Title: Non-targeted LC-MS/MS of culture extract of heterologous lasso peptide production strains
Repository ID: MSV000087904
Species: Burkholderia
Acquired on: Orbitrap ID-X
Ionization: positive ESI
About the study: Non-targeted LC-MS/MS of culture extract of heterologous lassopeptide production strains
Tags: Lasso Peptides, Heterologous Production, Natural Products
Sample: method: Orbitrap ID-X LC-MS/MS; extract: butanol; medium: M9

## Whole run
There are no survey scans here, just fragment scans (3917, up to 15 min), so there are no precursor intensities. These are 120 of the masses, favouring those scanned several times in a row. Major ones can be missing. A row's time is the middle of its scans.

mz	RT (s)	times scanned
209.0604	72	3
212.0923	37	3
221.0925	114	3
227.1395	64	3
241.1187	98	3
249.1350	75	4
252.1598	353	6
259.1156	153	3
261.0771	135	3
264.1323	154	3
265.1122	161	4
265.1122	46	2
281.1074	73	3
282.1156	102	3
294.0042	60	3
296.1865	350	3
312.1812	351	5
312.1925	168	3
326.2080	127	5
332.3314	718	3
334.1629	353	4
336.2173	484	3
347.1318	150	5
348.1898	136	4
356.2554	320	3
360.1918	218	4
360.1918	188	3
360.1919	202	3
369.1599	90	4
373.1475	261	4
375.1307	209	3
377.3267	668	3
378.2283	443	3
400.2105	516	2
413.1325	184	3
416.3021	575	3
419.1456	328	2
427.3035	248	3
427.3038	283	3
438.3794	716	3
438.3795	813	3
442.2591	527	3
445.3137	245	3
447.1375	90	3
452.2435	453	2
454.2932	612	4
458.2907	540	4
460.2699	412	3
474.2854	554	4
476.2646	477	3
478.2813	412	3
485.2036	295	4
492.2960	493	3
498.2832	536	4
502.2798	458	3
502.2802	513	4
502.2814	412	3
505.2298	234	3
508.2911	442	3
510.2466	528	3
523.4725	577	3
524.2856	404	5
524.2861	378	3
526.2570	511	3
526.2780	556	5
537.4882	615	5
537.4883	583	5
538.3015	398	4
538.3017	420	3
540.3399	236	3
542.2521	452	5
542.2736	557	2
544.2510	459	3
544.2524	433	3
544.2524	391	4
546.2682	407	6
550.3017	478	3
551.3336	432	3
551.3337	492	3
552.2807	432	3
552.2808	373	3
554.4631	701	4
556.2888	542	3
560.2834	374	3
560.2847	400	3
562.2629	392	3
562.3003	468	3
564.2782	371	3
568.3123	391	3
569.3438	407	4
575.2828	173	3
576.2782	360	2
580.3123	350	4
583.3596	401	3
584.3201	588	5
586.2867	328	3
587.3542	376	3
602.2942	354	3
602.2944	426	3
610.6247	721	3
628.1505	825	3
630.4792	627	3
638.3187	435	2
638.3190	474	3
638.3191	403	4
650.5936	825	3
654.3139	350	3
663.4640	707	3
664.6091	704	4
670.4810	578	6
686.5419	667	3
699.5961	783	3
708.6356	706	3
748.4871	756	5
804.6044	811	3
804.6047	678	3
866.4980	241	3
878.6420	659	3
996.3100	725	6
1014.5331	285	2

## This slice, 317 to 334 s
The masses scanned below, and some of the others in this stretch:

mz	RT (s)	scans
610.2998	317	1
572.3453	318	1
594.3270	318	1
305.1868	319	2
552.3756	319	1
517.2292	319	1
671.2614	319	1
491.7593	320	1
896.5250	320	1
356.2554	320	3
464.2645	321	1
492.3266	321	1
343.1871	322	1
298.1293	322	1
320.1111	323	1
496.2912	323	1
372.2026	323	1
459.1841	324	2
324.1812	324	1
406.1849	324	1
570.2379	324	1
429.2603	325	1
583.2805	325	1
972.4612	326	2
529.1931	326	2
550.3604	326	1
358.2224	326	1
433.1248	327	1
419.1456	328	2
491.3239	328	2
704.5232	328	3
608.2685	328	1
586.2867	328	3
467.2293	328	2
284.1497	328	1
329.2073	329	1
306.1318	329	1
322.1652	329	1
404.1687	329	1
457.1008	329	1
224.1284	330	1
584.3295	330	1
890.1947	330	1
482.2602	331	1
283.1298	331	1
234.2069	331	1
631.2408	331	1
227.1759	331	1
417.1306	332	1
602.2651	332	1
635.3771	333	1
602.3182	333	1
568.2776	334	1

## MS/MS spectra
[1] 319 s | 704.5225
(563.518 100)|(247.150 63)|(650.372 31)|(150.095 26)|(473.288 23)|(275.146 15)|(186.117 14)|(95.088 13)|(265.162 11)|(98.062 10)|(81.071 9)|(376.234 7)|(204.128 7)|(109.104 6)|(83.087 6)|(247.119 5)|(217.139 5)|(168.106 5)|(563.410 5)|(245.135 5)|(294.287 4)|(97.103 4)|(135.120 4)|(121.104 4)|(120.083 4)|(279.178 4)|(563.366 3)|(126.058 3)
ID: Best ion formula, uncertain: C38H75NO8P+.

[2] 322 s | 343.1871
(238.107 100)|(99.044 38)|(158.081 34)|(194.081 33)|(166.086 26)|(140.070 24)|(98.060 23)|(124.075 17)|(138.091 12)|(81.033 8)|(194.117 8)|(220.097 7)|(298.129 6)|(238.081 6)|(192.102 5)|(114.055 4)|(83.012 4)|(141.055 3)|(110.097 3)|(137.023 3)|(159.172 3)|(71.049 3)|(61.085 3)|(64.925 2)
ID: Best ion formula, uncertain: C16H27N2O6+.
Assigned peaks:
  m/z 298.129 C14H20NO6+ (C2H7N lost)
  m/z 238.107 C12H16NO4+
  m/z 194.117 C11H16NO2+
  m/z 194.081 C10H12NO3+
  m/z 192.102 C11H14NO2+
  m/z 166.086 C9H12NO2+
  m/z 158.081 C7H12NO3+
  m/z 140.070 C7H10NO2+
  m/z 138.091 C8H12NO+
  m/z 124.075 C7H10NO+
  m/z 114.055 C5H8NO2+
  m/z 99.044 C5H7O2+
  m/z 98.060 C5H8NO+
  m/z 81.033 C5H5O+

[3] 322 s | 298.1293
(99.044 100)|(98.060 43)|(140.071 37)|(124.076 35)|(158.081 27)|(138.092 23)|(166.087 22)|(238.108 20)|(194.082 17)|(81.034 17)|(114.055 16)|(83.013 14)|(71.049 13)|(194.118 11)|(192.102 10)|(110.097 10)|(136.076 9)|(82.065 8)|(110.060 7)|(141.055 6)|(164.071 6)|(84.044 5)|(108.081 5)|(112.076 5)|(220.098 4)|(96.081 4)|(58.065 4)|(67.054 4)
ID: Best ion formula, uncertain: C14H20NO6+.
Assigned peaks:
  m/z 238.108 C12H16NO4+ (C2H4O2 lost)
  m/z 220.098 C12H14NO3+ (C2H6O3 lost)
  m/z 194.118 C11H16NO2+
  m/z 194.082 C10H12NO3+
  m/z 192.102 C11H14NO2+
  m/z 166.087 C9H12NO2+
  m/z 164.071 C9H10NO2+
  m/z 158.081 C7H12NO3+
  m/z 141.055 C7H9O3+
  m/z 140.071 C7H10NO2+
  m/z 138.092 C8H12NO+
  m/z 136.076 C8H10NO+
  m/z 124.076 C7H10NO+
  m/z 114.055 C5H8NO2+
  m/z 112.076 C6H10NO+
  m/z 110.097 C7H12N+
  m/z 110.060 C6H8NO+
  m/z 108.081 C7H10N+
  m/z 99.044 C5H7O2+
  m/z 98.060 C5H8NO+
  m/z 96.081 C6H10N+
  m/z 84.044 C4H6NO+
  m/z 83.013 C4H3O2+
  m/z 82.065 C5H8N+
  m/z 81.034 C5H5O+
  m/z 71.049 C4H7O+

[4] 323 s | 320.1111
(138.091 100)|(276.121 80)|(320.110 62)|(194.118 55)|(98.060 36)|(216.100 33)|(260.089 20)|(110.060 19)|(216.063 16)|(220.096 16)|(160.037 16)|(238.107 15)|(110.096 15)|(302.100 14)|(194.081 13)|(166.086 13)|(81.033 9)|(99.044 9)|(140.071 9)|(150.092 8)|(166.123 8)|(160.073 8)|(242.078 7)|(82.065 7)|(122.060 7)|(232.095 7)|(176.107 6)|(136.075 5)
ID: Best ion formula, uncertain: C14H19NNaO6+. This ion alone may not settle the call.
Assigned peaks:
  m/z 320.110 precursor
  m/z 302.100 C14H17NNaO5+ (H2O lost)
  m/z 276.121 C13H19NNaO4+ (CO2 lost)
  m/z 260.089 C12H15NNaO4+ (C2H4O2 lost)
  m/z 242.078 C12H13NNaO3+ (C2H6O3 lost)
  m/z 238.107 C12H16NO4+ (C2H3NaO2 lost)
  m/z 232.095 C11H15NNaO3+ (C3H4O3 lost)
  m/z 220.096 C12H14NO3+
  m/z 216.100 C11H15NNaO2+
  m/z 216.063 C10H11NNaO3+
  m/z 194.118 C11H16NO2+
  m/z 194.081 C10H12NO3+
  m/z 176.107 C11H14NO+
  m/z 166.123 C10H16NO+
  m/z 166.086 C9H12NO2+
  m/z 160.073 C8H11NNaO+
  m/z 160.037 C7H7NNaO2+
  m/z 150.092 C9H12NO+
  m/z 140.071 C7H10NO2+
  m/z 138.091 C8H12NO+
  m/z 136.075 C8H10NO+
  m/z 122.060 C7H8NO+
  m/z 110.096 C7H12N+
  m/z 110.060 C6H8NO+
  m/z 99.044 C5H7O2+
  m/z 98.060 C5H8NO+
  m/z 82.065 C5H8N+
  m/z 81.033 C5H5O+

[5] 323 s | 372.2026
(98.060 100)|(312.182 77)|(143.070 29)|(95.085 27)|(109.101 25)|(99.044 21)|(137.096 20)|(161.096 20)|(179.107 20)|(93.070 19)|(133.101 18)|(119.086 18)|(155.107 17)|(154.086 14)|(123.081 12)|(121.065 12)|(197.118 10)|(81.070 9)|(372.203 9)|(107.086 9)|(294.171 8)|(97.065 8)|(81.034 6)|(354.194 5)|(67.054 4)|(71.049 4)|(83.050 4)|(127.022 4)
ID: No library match. Formula: undetermined. By mass alone: 155.107 C9H15O2+, 154.086 C8H12NO2+, 143.070 C7H11O3+, 137.096 C9H13O+, 133.101 C10H13+, 123.081 C8H11O+, 121.065 C8H9O+, 119.086 C9H11+, 109.101 C8H13+, 107.086 C8H11+, 99.044 C5H7O2+, 98.060 C5H8NO+, 97.065 C6H9O+, 95.085 C7H11+, 93.070 C7H9+, 81.070 C6H9+, 81.034 C5H5O+.

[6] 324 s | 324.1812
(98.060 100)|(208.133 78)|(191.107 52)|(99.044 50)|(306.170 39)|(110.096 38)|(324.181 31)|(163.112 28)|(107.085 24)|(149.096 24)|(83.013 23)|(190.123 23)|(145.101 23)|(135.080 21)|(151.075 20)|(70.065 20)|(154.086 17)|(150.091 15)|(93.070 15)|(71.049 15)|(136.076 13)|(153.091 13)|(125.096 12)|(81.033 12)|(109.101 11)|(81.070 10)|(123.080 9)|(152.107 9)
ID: Ion formula C17H26NO5+; adduct and structure open.
Assigned peaks:
  m/z 324.181 precursor
  m/z 306.170 C17H24NO4+ (H2O lost)
  m/z 208.133 C12H18NO2+
  m/z 191.107 C12H15O2+
  m/z 190.123 C12H16NO+
  m/z 163.112 C11H15O+
  m/z 154.086 C8H12NO2+
  m/z 153.091 C9H13O2+
  m/z 152.107 C9H14NO+
  m/z 151.075 C9H11O2+
  m/z 150.091 C9H12NO+
  m/z 149.096 C10H13O+
  m/z 145.101 C11H13+
  m/z 136.076 C8H10NO+
  m/z 135.080 C9H11O+
  m/z 125.096 C8H13O+
  m/z 123.080 C8H11O+
  m/z 110.096 C7H12N+
  m/z 109.101 C8H13+
  m/z 107.085 C8H11+
  m/z 99.044 C5H7O2+
  m/z 98.060 C5H8NO+
  m/z 93.070 C7H9+
  m/z 83.013 C4H3O2+
  m/z 81.070 C6H9+
  m/z 81.033 C5H5O+
  m/z 71.049 C4H7O+
  m/z 70.065 C4H8N+

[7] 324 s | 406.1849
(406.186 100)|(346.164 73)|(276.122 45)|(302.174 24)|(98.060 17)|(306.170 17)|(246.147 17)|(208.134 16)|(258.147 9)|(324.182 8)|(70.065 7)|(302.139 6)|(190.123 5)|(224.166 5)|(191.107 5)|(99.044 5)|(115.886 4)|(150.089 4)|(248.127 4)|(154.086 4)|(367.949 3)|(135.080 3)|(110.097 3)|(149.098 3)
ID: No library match. Tentative formulas, best first: C19H29NNaO7+ 0.12. Precursor loses C2H4O2 to 346.164. By mass alone: 99.044 C5H7O2+, 98.060 C5H8NO+, 70.065 C4H8N+.

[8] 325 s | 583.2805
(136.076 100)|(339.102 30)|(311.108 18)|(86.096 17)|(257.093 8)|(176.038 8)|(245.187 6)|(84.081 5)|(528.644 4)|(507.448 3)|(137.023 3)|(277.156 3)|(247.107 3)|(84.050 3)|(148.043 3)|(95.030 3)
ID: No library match. Tentative formulas, best first: C35H39N2O6+ 0.17. By mass alone: 136.076 C8H10NO+, 86.096 C5H12N+, 84.081 C5H10N+. Commonly read as 136.076 (tyrosine immonium), 86.096 (leucine or isoleucine immonium), though other structures fit.

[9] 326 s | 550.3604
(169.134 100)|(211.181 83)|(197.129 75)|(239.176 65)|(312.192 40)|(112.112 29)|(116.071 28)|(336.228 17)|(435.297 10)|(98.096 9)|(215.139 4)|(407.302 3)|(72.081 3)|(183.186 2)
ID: Likely formula C28H47N5O6 ([M+H]+, ion C28H48N5O6+). Class: Carboxylic acids and derivatives.
Assigned peaks:
  m/z 435.297 C23H39N4O4+
  m/z 336.228 C18H30N3O3+
  m/z 312.192 C15H26N3O4+
  m/z 239.176 C13H23N2O2+
  m/z 215.139 C10H19N2O3+
  m/z 211.181 C12H23N2O+
  m/z 197.129 C10H17N2O2+
  m/z 169.134 C9H17N2O+
  m/z 116.071 C5H10NO2+
  m/z 112.112 C7H14N+
  m/z 98.096 C6H12N+

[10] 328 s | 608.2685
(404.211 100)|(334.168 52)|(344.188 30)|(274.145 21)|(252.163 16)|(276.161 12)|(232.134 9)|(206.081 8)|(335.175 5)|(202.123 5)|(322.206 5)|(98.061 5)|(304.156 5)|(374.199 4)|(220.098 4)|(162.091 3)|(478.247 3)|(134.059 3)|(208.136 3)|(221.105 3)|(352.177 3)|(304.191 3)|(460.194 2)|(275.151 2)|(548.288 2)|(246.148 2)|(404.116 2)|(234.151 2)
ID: Best ion formula, uncertain: C28H43NNaO12+. This ion alone may not settle the call.
Assigned peaks:
  m/z 404.211 C15H34NO11+
  m/z 232.134 C14H18NO2+
  m/z 206.081 C11H12NO3+
  m/z 202.123 C13H16NO+

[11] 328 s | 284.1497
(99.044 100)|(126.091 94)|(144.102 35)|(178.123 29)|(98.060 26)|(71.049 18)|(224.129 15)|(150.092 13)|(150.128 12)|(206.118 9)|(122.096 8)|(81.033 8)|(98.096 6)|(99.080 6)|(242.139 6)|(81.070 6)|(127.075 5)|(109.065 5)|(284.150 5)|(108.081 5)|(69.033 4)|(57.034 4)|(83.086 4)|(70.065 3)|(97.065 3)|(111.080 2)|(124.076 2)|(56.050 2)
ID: Ion formula C14H22NO5+; adduct and structure open.
Assigned peaks:
  m/z 284.150 precursor
  m/z 242.139 C12H20NO4+ (C2H2O lost)
  m/z 224.129 C12H18NO3+ (C2H4O2 lost)
  m/z 206.118 C12H16NO2+ (C2H6O3 lost)
  m/z 178.123 C11H16NO+
  m/z 150.128 C10H16N+
  m/z 150.092 C9H12NO+
  m/z 144.102 C7H14NO2+
  m/z 127.075 C7H11O2+
  m/z 126.091 C7H12NO+
  m/z 122.096 C8H12N+
  m/z 109.065 C7H9O+
  m/z 108.081 C7H10N+
  m/z 99.080 C6H11O+
  m/z 99.044 C5H7O2+
  m/z 98.096 C6H12N+
  m/z 98.060 C5H8NO+
  m/z 81.070 C6H9+
  m/z 81.033 C5H5O+
  m/z 71.049 C4H7O+
  m/z 69.033 C4H5O+

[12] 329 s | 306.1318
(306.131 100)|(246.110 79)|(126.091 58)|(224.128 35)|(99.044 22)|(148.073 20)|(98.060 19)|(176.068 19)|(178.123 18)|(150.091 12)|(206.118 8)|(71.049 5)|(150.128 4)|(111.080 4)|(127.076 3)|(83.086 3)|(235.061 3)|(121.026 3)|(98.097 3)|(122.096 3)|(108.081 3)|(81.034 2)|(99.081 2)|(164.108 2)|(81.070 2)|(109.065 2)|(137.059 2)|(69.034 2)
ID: Likely formula C14H21NO5 ([M+Na]+, ion C14H21NNaO5+).
Assigned peaks:
  m/z 306.131 precursor
  m/z 246.110 C12H17NNaO3+ (C2H4O2 lost)
  m/z 224.128 C12H18NO3+ (C2H3NaO2 lost)
  m/z 206.118 C12H16NO2+
  m/z 178.123 C11H16NO+
  m/z 176.068 C8H11NNaO2+
  m/z 150.128 C10H16N+
  m/z 150.091 C9H12NO+
  m/z 148.073 C7H11NNaO+
  m/z 127.076 C7H11O2+
  m/z 126.091 C7H12NO+
  m/z 111.080 C7H11O+
  m/z 99.044 C5H7O2+
  m/z 98.060 C5H8NO+
  m/z 83.086 C6H11+
  m/z 71.049 C4H7O+

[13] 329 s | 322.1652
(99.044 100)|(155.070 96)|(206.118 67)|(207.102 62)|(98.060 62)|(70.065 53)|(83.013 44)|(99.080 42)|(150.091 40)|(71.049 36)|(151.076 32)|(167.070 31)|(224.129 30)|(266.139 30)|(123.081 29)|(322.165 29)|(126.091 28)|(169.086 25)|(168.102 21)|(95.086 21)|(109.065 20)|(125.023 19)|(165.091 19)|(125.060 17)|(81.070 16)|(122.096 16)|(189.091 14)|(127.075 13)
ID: Ion formula C17H24NO5+; adduct and structure open.
Assigned peaks:
  m/z 322.165 precursor
  m/z 266.139 C14H20NO4+ (C3H4O lost)
  m/z 224.129 C12H18NO3+ (C5H6O2 lost)
  m/z 207.102 C12H15O3+
  m/z 206.118 C12H16NO2+
  m/z 189.091 C12H13O2+
  m/z 169.086 C9H13O3+
  m/z 168.102 C9H14NO2+
  m/z 167.070 C9H11O3+
  m/z 165.091 C10H13O2+
  m/z 155.070 C8H11O3+
  m/z 151.076 C9H11O2+
  m/z 150.091 C9H12NO+
  m/z 127.075 C7H11O2+
  m/z 126.091 C7H12NO+
  m/z 125.060 C7H9O2+
  m/z 125.023 C6H5O3+
  m/z 123.081 C8H11O+
  m/z 122.096 C8H12N+
  m/z 109.065 C7H9O+
  m/z 99.080 C6H11O+
  m/z 99.044 C5H7O2+
  m/z 98.060 C5H8NO+
  m/z 95.086 C7H11+
  m/z 83.013 C4H3O2+
  m/z 81.070 C6H9+
  m/z 71.049 C4H7O+
  m/z 70.065 C4H8N+

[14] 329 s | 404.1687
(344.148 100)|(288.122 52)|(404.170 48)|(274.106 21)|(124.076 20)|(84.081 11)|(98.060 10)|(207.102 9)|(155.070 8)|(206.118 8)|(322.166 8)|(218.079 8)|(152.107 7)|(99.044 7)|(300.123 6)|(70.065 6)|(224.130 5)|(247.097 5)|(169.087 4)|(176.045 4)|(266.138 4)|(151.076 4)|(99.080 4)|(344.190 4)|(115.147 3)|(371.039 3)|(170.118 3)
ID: Likely formula C19H27NO7 ([M+Na]+, ion C19H27NNaO7+).
Assigned peaks:
  m/z 404.170 precursor
  m/z 344.148 C19H22NO5+
  m/z 322.166 C17H24NO5+ (C2H3NaO2 lost)
  m/z 300.123 C17H18NO4+
  m/z 288.122 C16H18NO4+
  m/z 274.106 C15H16NO4+
  m/z 266.138 C14H20NO4+
  m/z 247.097 C14H15O4+
  m/z 218.079 C10H13NNaO3+
  m/z 206.118 C12H16NO2+
  m/z 155.070 C8H11O3+
  m/z 152.107 C9H14NO+
  m/z 124.076 C7H10NO+
  m/z 99.044 C5H7O2+
  m/z 98.060 C5H8NO+
  m/z 84.081 C5H10N+
  m/z 70.065 C4H8N+

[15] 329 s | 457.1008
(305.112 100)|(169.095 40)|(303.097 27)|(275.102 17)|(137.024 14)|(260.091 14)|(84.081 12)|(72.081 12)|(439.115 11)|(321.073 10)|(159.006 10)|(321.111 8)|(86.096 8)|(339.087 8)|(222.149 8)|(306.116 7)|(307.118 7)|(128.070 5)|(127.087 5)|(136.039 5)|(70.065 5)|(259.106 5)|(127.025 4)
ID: Likely formula C20H22N2O8 ([M+K]+, ion C20H22KN2O8+). This ion alone may not settle the call.
Assigned peaks:
  m/z 339.087 C19H15O6+
  m/z 305.112 C15H17N2O5+
  m/z 303.097 C15H15N2O5+
  m/z 275.102 C14H15N2O4+
  m/z 260.091 C14H14NO4+
  m/z 159.006 C4H8KO4+
  m/z 137.024 C7H5O3+
  m/z 136.039 C7H6NO2+
  m/z 128.070 C6H10NO2+
  m/z 127.087 C6H11N2O+
  m/z 86.096 C5H12N+
  m/z 84.081 C5H10N+
  m/z 72.081 C4H10N+
  m/z 70.065 C4H8N+

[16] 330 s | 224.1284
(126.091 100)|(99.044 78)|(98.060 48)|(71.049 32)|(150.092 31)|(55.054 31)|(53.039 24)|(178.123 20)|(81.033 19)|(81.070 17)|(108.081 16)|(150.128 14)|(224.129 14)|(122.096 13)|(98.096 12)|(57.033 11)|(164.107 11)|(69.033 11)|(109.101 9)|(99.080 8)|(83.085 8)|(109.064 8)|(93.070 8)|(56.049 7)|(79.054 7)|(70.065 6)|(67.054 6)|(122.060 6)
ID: Ion formula C12H18NO3+; adduct and structure open.
Assigned peaks:
  m/z 224.129 precursor
  m/z 178.123 C11H16NO+ (CH2O2 lost)
  m/z 164.107 C10H14NO+ (C2H4O2 lost)
  m/z 150.128 C10H16N+ (C2H2O3 lost)
  m/z 150.092 C9H12NO+ (C3H6O2 lost)
  m/z 126.091 C7H12NO+ (C5H6O2 lost)
  m/z 122.096 C8H12N+
  m/z 122.060 C7H8NO+
  m/z 109.101 C8H13+
  m/z 109.064 C7H9O+
  m/z 108.081 C7H10N+
  m/z 99.080 C6H11O+
  m/z 99.044 C5H7O2+
  m/z 98.096 C6H12N+
  m/z 98.060 C5H8NO+
  m/z 93.070 C7H9+
  m/z 83.085 C6H11+
  m/z 81.070 C6H9+
  m/z 81.033 C5H5O+
  m/z 79.054 C6H7+
  m/z 71.049 C4H7O+
  m/z 70.065 C4H8N+
  m/z 69.033 C4H5O+
  m/z 67.054 C5H7+
  m/z 57.033 C3H5O+
  m/z 56.049 C3H6N+
  m/z 55.054 C4H7+
  m/z 53.039 C4H5+

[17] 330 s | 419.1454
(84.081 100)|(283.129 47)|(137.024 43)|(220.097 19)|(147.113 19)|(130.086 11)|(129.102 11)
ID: Appears at about the same time as scan 15, and together they fit one molecule, C20H22N2O8, as [M+K]+ there and [M+H]+ here. Tentatively Azotochelin, O=C(NCCCCC(NC(=O)c1cccc(O)c1O)C(=O)O)c1cccc(O)c1O (C20H22N2O8, [M+H]+).
Assigned peaks:
  m/z 283.129 C13H19N2O5+
  m/z 220.097 C12H14NO3+
  m/z 147.113 C6H15N2O2+
  m/z 137.024 C7H5O3+
  m/z 130.086 C6H12NO2+
  m/z 129.102 C6H13N2O+
  m/z 84.081 C5H10N+
Structure candidates for C20H22N2O8 [M+H]+, most likely first:
  Azotochelin, O=C(NCCCCC(NC(=O)c1cccc(O)c1O)C(=O)O)c1cccc(O)c1O: 0.68
  not listed: 0.32

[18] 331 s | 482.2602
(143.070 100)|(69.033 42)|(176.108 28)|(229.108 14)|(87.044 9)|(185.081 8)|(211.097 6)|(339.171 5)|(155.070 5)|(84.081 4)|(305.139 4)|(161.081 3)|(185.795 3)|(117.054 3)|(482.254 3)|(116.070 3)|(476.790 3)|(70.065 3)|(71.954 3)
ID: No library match. Tentative formulas, best first: C21H40NO11+ 0.87. If right, neutral C21H36O11, [M+NH4]+. If C21H40NO11+: peaks explained: 229.108 C11H17O5+, 211.097 C11H15O4+, 185.081 C9H13O4+, 176.108 C11H14NO+, 155.070 C8H11O3+, 143.070 C7H11O3+, 87.044 C4H7O2+, 69.033 C4H5O+.

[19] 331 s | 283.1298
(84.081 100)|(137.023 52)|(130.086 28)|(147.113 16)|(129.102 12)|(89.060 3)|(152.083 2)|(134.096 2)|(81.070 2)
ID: Likely formula C13H18N2O5 ([M+H]+, ion C13H19N2O5+).
Assigned peaks:
  m/z 147.113 C6H15N2O2+
  m/z 137.023 C7H5O3+
  m/z 130.086 C6H12NO2+
  m/z 129.102 C6H13N2O+
  m/z 84.081 C5H10N+
Structure candidates for C13H18N2O5 [M+H]+, most likely first:
  6-amino-2-[(2,3-dihydroxybenzoyl)amino]hexanoic acid, NCCCCC(NC(=O)c1cccc(O)c1O)C(=O)O: 0.10
  2-amino-6-[(2,3-dihydroxybenzoyl)amino]hexanoic acid, NC(CCCCNC(=O)c1cccc(O)c1O)C(=O)O: 0.10
  not listed: 0.80

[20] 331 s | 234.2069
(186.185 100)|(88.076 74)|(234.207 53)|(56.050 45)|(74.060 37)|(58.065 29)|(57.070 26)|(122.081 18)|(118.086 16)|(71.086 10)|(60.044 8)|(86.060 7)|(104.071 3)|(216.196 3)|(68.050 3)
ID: Ion formula C12H28NO3+; adduct and structure open. Class: Organonitrogen compounds.
Assigned peaks:
  m/z 234.207 precursor
  m/z 186.185 C11H24NO+ (CH4O2 lost)
  m/z 122.081 C4H12NO3+
  m/z 118.086 C5H12NO2+
  m/z 88.076 C4H10NO+
  m/z 86.060 C4H8NO+
  m/z 74.060 C3H8NO+
  m/z 71.086 C5H11+
  m/z 60.044 C2H6NO+
  m/z 58.065 C3H8N+
  m/z 57.070 C4H9+
  m/z 56.050 C3H6N+

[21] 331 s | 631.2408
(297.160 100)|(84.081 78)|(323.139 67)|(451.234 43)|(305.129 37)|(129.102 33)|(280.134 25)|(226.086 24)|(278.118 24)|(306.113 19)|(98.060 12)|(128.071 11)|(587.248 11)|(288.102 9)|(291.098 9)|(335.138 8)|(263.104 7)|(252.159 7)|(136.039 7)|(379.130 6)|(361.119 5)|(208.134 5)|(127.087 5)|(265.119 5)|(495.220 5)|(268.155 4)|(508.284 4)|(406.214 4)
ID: Best ion formula, uncertain: C33H35N4O9+.
Assigned peaks:
  m/z 587.248 C32H35N4O7+ (CO2 lost)
  m/z 451.234 C25H31N4O4+
  m/z 379.130 C21H19N2O5+
  m/z 361.119 C21H17N2O4+
  m/z 335.138 C20H19N2O3+
  m/z 323.139 C19H19N2O3+
  m/z 306.113 C19H16NO3+
  m/z 297.160 C18H21N2O2+
  m/z 291.098 C14H15N2O5+
  m/z 288.102 C19H14NO2+
  m/z 280.134 C18H18NO2+
  m/z 278.118 C18H16NO2+
  m/z 268.155 C14H22NO4+
  m/z 265.119 C13H17N2O4+
  m/z 263.104 C13H15N2O4+
  m/z 252.159 C14H22NO3+
  m/z 226.086 C14H12NO2+
  m/z 136.039 C7H6NO2+
  m/z 129.102 C6H13N2O+
  m/z 128.071 C6H10NO2+
  m/z 127.087 C6H11N2O+
  m/z 98.060 C5H8NO+
  m/z 84.081 C5H10N+

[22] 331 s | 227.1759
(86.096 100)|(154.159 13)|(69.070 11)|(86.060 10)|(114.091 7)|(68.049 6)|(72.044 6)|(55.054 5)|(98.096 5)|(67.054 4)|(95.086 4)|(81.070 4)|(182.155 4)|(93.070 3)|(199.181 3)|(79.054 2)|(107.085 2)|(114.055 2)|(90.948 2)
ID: Ion formula C12H23N2O2+; adduct and structure open. Class: Carboxylic acids and derivatives.
Assigned peaks:
  m/z 154.159 C10H20N+ (C2H3NO2 lost)
  m/z 114.091 C6H12NO+
  m/z 98.096 C6H12N+
  m/z 95.086 C7H11+
  m/z 86.096 C5H12N+
  m/z 86.060 C4H8NO+
  m/z 72.044 C3H6NO+
  m/z 69.070 C5H9+
  m/z 68.049 C4H6N+
  m/z 67.054 C5H7+
  m/z 55.054 C4H7+

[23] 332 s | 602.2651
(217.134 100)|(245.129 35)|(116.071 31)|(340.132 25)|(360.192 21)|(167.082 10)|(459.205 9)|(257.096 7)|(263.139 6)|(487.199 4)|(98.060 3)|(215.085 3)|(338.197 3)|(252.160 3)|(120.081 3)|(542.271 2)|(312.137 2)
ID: Likely formula C29H39N5O7S ([M+H]+, ion C29H40N5O7S+).
Assigned peaks:
  m/z 459.205 C23H31N4O4S+
  m/z 340.132 C15H22N3O4S+
  m/z 263.139 C14H19N2O3+
  m/z 245.129 C14H17N2O2+
  m/z 217.134 C13H17N2O+
  m/z 167.082 C8H11N2O2+
  m/z 116.071 C5H10NO2+
Structure candidates for C29H39N5O7S [M+H]+, most likely first:
  CSCCC(NC(=O)C1CCC(=O)N1)C(=O)N1CCCC1C(=O)NC(Cc1ccccc1)C(=O)N1CCCC1C(=O)O (in silico): 0.22
  not listed: 0.78

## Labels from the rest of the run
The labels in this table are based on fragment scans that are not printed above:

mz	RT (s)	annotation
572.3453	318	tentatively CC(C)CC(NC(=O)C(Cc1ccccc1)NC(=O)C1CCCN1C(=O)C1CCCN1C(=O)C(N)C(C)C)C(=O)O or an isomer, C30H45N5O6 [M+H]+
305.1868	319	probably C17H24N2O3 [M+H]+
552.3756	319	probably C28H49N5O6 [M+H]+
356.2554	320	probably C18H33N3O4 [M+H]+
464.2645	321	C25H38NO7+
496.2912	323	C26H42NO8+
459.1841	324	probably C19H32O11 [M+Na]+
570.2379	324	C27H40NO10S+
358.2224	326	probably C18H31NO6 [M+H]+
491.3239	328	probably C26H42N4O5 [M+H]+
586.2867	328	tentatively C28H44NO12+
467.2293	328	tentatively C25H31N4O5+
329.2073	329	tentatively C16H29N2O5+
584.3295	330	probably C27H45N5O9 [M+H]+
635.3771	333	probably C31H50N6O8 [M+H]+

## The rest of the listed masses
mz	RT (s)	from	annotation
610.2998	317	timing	probably [M+K]+ of the molecule that gives 572.3453 (C30H45N5O6)
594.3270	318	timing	probably [M+Na]+ of the molecule that gives 572.3453 (C30H45N5O6)
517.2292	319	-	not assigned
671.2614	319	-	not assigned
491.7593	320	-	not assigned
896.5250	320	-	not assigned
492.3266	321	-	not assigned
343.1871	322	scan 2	tentatively C16H27N2O6+
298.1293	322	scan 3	tentatively C14H20NO6+
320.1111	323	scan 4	tentatively C14H19NNaO6+
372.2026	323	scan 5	not assigned
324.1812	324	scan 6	C17H26NO5+
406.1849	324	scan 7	not assigned
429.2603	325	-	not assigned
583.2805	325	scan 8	not assigned
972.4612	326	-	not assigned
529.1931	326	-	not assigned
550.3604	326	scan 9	probably C28H47N5O6 [M+H]+
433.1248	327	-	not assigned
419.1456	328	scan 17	tentatively Azotochelin, C20H22N2O8 [M+H]+
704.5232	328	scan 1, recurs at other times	tentatively C38H75NO8P+ (perhaps background, or a peak's tail)
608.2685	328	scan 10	tentatively C28H43NNaO12+
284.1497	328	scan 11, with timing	probably [M+H]+ of the molecule that gives 306.1318 (C14H21NO5)
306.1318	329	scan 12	probably C14H21NO5 [M+Na]+
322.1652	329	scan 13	C17H24NO5+
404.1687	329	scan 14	probably C19H27NO7 [M+Na]+
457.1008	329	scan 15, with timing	probably [M+K]+ of the molecule that gives 419.1456 (tentatively Azotochelin)
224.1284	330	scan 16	C12H18NO3+
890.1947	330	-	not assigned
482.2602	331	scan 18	not assigned
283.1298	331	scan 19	probably C13H18N2O5 [M+H]+
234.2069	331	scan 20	C12H28NO3+
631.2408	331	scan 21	tentatively C33H35N4O9+
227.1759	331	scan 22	C12H23N2O2+
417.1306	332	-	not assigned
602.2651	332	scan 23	probably C29H39N5O7S [M+H]+
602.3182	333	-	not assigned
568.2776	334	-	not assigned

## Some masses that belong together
- At 318 s, 3 masses probably come from one molecule, tentatively CC(C)CC(NC(=O)C(Cc1ccccc1)NC(=O)C1CCCN1C(=O)C1CCCN1C(=O)C(N)C(C)C)C(=O)O or an isomer (C30H45N5O6): 572.3453 [M+H]+, 594.3270 [M+Na]+ and 610.2998 [M+K]+.
- At 328 s, 2 masses probably come from one molecule, tentatively Azotochelin (C20H22N2O8): 419.1456 [M+H]+ and 457.1008 [M+K]+.
- At 329 s, 2 masses probably come from one molecule, C14H21NO5: 306.1318 [M+Na]+ and 284.1497 [M+H]+.